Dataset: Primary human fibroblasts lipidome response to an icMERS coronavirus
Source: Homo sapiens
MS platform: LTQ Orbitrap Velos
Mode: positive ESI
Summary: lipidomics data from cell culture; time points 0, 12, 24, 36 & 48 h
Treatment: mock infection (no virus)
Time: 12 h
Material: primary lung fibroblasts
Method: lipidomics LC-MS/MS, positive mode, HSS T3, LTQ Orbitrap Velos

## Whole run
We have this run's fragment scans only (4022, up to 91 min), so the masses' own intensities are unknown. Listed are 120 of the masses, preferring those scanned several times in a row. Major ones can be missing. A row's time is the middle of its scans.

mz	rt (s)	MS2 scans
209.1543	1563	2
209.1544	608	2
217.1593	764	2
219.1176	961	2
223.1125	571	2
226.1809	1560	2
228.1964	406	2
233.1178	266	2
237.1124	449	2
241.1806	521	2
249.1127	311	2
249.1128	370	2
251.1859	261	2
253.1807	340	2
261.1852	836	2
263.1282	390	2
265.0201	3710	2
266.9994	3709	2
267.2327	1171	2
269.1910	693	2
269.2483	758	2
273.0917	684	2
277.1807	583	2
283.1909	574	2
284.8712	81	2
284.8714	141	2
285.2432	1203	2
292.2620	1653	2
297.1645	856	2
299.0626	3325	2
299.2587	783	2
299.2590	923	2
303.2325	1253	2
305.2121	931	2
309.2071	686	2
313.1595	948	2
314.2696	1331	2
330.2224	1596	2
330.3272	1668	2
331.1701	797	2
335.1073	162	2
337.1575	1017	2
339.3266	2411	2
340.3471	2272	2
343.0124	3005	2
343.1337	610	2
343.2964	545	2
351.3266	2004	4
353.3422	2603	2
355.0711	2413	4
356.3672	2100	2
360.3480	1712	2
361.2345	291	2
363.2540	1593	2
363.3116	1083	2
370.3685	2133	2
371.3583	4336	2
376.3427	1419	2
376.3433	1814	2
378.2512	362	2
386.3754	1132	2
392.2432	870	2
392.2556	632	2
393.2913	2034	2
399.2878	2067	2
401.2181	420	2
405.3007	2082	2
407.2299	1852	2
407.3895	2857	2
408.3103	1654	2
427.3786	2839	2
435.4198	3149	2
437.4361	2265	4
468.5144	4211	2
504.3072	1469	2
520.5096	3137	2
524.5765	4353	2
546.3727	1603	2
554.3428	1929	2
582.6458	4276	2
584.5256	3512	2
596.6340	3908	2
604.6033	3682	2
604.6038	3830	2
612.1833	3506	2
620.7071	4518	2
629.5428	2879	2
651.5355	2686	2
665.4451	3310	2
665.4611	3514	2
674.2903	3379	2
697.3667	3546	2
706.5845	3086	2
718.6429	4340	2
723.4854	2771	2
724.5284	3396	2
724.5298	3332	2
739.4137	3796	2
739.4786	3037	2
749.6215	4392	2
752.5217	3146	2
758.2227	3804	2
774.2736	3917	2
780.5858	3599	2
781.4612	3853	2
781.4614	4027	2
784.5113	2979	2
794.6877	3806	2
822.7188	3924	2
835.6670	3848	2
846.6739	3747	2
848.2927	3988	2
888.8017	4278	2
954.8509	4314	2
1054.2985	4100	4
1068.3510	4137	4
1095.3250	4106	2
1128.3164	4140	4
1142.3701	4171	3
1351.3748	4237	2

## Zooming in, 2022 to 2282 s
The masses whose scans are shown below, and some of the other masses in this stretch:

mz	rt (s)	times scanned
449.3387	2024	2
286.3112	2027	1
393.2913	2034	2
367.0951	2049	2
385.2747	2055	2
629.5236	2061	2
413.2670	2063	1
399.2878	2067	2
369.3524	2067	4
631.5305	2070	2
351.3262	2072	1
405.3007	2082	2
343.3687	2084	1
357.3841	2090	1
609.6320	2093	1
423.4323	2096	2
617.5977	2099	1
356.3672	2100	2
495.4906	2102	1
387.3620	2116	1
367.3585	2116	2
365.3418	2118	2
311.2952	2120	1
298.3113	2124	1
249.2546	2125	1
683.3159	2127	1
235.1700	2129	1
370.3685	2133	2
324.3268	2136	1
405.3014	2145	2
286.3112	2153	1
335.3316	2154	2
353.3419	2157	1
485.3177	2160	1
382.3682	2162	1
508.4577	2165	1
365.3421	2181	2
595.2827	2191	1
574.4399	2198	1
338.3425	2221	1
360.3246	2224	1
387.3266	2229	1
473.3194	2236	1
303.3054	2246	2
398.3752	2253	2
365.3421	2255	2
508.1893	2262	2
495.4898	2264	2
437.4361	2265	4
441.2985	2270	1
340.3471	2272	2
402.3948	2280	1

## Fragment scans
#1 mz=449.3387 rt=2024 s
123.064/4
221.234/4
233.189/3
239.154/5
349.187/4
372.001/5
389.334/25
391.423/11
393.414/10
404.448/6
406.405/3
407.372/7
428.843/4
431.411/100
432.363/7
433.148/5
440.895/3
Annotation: Best ion formula, uncertain: C26H45N2O4+. This scan alone may not settle the call. Some main peaks are unassigned, so the spectrum may be mixed.

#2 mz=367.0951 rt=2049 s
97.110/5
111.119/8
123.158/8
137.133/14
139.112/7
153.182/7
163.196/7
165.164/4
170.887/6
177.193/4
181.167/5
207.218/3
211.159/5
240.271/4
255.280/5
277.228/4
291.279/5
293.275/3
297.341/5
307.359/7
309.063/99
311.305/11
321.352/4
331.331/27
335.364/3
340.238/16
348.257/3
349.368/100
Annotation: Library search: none. Formula: undetermined. By mass alone: 139.112 C9H15O+, 137.133 C10H17+.

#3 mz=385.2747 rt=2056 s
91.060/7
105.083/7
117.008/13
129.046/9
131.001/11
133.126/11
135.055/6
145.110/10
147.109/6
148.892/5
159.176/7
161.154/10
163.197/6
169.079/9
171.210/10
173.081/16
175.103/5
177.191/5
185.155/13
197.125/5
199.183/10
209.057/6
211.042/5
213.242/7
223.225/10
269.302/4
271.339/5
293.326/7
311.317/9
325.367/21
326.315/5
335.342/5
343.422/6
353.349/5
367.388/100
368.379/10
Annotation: Ion formula C25H37O3+; adduct and structure open. This scan alone may not settle the call. Some main peaks are unassigned, so the spectrum may be mixed.

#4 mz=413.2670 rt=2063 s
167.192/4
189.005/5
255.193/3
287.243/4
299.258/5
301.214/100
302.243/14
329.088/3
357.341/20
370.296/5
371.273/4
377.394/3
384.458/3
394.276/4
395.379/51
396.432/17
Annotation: Best ion formula, uncertain: C24H38NaO4+.

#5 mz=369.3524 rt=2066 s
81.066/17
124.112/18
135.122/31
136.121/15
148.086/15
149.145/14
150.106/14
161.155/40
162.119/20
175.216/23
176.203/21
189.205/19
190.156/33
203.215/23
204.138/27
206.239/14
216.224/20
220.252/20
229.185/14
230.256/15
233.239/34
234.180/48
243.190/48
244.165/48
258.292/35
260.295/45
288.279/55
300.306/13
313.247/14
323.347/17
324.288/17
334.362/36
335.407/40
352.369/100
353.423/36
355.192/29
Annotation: Ion formula C27H45+; adduct and structure open. This scan alone may not settle the call. Some main peaks are unassigned, so the spectrum may be mixed.

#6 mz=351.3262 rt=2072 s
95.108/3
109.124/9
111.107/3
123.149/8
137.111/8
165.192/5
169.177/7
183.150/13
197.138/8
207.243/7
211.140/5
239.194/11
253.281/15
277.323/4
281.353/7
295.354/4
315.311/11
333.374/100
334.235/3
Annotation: Ion formula C23H43O2+; adduct and structure open. This scan alone may not settle the call. Some main peaks are unassigned, so the spectrum may be mixed.

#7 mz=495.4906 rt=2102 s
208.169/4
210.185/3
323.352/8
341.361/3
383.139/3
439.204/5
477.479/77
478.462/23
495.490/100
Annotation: Ion C31H63N2O2+, likely [M+H]+ of C31H62N2O2; structure open.
Peak assignments:
208.169 C13H22NO+
477.479 C31H61N2O+ (loss of H2O)
478.462 C31H60NO2+ (loss of NH3)
495.490 C31H63N2O2+ precursor

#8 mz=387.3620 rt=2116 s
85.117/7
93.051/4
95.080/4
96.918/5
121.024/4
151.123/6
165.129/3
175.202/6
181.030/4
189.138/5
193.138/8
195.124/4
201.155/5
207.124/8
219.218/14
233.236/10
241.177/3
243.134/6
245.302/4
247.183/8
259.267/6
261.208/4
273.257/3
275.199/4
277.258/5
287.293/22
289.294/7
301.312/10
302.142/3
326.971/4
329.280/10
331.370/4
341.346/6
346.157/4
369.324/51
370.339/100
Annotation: Best ion formula, uncertain: C27H47O+. This scan alone may not settle the call.

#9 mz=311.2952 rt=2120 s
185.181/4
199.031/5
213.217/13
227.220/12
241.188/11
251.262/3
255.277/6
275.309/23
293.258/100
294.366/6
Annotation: Best ion formula, uncertain: C20H39O2+. Some main peaks are unassigned, so the spectrum may be mixed.

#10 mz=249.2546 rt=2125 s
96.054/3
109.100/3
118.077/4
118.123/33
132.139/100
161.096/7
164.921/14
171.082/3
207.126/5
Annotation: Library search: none. Formula: undetermined. By mass alone: 132.139 C7H18NO+, 118.123 C6H16NO+.

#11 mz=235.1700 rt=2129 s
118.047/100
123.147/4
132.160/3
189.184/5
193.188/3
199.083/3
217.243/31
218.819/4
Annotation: Ion formula C15H23O2+; adduct and structure open. This scan alone may not settle the call. Some main peaks are unassigned, so the spectrum may be mixed.

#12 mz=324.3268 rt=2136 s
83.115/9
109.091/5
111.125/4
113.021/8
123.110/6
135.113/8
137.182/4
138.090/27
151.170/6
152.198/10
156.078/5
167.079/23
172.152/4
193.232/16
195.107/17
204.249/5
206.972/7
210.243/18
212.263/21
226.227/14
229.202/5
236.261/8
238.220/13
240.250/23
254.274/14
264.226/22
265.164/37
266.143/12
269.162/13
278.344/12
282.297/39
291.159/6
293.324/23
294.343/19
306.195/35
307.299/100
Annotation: Best ion formula, uncertain: C21H42NO+. Some main peaks are unassigned, so the spectrum may be mixed.

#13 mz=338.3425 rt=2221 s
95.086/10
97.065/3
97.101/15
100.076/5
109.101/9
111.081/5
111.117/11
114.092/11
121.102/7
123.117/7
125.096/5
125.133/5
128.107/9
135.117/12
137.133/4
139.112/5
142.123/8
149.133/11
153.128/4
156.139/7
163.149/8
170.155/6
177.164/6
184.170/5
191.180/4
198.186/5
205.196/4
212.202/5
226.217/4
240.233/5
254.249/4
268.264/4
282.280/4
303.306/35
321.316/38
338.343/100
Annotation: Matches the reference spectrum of FA 22:1 amide: C22H43NO, ion [M+H]+. Double-bond position and branching are not determined.
Peak assignments:
97.101 C7H13+
109.101 C8H13+
111.117 C8H15+
114.092 C6H12NO+
121.102 C9H13+
123.117 C9H15+
125.133 C9H17+
128.107 C7H14NO+
135.117 C10H15+
137.133 C10H17+
139.112 C9H15O+
142.123 C8H16NO+
149.133 C11H17+
153.128 C10H17O+
156.139 C9H18NO+
163.149 C12H19+
170.155 C10H20NO+
177.164 C13H21+
184.170 C11H22NO+
198.186 C12H24NO+
212.202 C13H26NO+
226.217 C14H28NO+
240.233 C15H30NO+ (loss of C7H14)
254.249 C16H32NO+ (loss of C6H12)
268.264 C17H34NO+ (loss of C5H10)
282.280 C18H36NO+ (loss of C4H8)
303.306 C22H39+ (loss of H2O + NH3)
321.316 C22H41O+ (loss of NH3)
338.343 C22H44NO+ precursor

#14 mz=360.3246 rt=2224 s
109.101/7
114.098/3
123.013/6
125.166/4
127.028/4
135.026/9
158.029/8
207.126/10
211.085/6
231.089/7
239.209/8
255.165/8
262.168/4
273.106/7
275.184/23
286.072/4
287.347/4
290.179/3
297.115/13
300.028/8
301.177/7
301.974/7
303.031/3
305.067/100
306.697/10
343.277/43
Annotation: Elutes with scan 13, and the two masses fit one molecule, C22H43NO, as [M+H]+ there and [M+Na]+ here. So this ion is probably C22H43NNaO+.

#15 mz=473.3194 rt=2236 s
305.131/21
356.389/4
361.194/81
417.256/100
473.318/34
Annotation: Ion C29H46O3P+, likely [M+H]+ of C29H45O3P; structure open. Likely class: Benzene and substituted derivatives.
Peak assignments:
305.131 C17H22O3P+
361.194 C21H30O3P+
417.256 C25H38O3P+ (loss of C4H8)
473.318 C29H46O3P+ precursor

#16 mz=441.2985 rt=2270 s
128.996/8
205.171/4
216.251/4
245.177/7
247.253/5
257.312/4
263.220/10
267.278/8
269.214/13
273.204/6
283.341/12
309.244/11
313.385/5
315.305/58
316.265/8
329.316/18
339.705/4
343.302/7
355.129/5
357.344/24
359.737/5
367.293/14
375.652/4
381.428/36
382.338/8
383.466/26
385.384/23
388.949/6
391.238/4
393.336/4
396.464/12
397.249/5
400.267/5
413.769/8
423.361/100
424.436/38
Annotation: Best ion formula, uncertain: C26H42NaO4+. This ion alone may not settle the call.

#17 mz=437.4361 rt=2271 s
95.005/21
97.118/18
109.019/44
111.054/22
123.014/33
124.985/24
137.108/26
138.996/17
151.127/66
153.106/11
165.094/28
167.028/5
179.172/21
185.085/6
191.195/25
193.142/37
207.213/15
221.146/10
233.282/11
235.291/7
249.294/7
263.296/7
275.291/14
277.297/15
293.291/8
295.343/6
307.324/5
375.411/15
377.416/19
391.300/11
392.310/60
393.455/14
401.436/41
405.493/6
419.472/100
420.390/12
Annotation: Ion formula C29H57O2+; adduct and structure open. This scan alone may not settle the call. Some main peaks are unassigned, so the spectrum may be mixed.

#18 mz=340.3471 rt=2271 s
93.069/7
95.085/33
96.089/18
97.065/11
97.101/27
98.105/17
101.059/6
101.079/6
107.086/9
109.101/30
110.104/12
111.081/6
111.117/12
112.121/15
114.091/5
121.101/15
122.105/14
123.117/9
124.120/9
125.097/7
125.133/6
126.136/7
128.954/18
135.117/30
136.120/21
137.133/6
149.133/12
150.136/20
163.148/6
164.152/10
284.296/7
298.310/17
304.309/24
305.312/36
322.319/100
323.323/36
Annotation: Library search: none. Formula: undetermined. By mass alone: 137.133 C10H17+, 135.117 C10H15+, 125.133 C9H17+, 125.097 C8H13O+, 123.117 C9H15+, 121.101 C9H13+, 111.117 C8H15+, 111.081 C7H11O+, 109.101 C8H13+, 107.086 C8H11+, 97.101 C7H13+, 95.085 C7H11+, 93.069 C7H9+.

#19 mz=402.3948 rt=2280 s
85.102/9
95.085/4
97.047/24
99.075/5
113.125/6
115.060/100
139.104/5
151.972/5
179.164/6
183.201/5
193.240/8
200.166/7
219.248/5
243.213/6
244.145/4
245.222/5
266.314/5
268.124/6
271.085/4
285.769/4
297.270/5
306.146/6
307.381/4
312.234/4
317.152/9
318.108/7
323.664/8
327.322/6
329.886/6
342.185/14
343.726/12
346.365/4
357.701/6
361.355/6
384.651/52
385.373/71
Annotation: Best ion formula, uncertain: C24H52NO3+. Some main peaks are unassigned, so the spectrum may be mixed.

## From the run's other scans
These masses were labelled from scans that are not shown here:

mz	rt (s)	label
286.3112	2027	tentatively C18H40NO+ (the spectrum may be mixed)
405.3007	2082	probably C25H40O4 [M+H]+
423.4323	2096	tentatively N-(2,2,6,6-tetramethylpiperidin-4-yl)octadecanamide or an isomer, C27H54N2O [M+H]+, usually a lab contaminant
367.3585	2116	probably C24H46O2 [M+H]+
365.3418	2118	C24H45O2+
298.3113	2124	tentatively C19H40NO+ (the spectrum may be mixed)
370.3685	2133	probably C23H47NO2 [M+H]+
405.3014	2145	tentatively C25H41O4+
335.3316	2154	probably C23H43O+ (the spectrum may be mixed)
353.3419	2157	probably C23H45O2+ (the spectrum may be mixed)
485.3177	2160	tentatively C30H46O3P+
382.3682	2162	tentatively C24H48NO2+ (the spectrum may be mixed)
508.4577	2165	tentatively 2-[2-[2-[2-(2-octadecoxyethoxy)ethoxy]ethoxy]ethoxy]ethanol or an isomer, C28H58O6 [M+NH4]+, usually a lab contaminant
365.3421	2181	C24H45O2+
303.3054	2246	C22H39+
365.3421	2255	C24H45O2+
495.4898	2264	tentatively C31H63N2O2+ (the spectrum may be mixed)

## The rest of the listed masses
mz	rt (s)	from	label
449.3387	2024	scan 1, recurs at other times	tentatively C26H45N2O4+ (the spectrum may be mixed) (perhaps background, or a peak's tail)
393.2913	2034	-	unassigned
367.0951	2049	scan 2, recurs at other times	unassigned (perhaps background, or a peak's tail)
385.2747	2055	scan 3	probably C25H37O3+ (the spectrum may be mixed)
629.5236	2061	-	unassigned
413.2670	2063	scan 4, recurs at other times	tentatively C24H38NaO4+ (perhaps background, or a peak's tail)
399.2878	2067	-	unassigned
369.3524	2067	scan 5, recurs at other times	probably C27H45+ (the spectrum may be mixed) (perhaps background, or a peak's tail)
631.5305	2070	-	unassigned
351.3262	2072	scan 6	probably C23H43O2+ (the spectrum may be mixed)
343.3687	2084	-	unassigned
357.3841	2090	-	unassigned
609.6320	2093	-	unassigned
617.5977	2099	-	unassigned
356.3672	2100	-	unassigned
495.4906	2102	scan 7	probably C31H62N2O2 [M+H]+
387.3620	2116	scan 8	tentatively C27H47O+
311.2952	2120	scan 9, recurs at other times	tentatively C20H39O2+ (the spectrum may be mixed) (perhaps background, or a peak's tail)
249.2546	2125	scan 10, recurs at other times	unassigned (perhaps background, or a peak's tail)
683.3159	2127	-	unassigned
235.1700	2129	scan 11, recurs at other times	probably C15H23O2+ (the spectrum may be mixed) (perhaps background, or a peak's tail)
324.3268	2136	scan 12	tentatively C21H42NO+ (the spectrum may be mixed)
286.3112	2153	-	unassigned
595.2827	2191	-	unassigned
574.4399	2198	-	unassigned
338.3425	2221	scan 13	putatively FA 22:1 amide, C22H43NO [M+H]+, usually a lab contaminant
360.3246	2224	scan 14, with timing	probably [M+Na]+ of the molecule that gives 338.3425 (putatively FA 22:1 amide), usually a lab contaminant
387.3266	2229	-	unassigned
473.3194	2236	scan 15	probably C29H45O3P [M+H]+
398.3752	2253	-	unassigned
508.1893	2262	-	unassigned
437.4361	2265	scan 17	probably C29H57O2+ (the spectrum may be mixed)
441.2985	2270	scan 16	tentatively C26H42NaO4+
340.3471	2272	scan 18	unassigned
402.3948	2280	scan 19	tentatively C24H52NO3+ (the spectrum may be mixed)

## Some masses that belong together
- At 2221 s, 2 masses probably come from one molecule, putatively FA 22:1 amide (C22H43NO), usually a lab contaminant: 338.3425 [M+H]+ and 360.3246 [M+Na]+.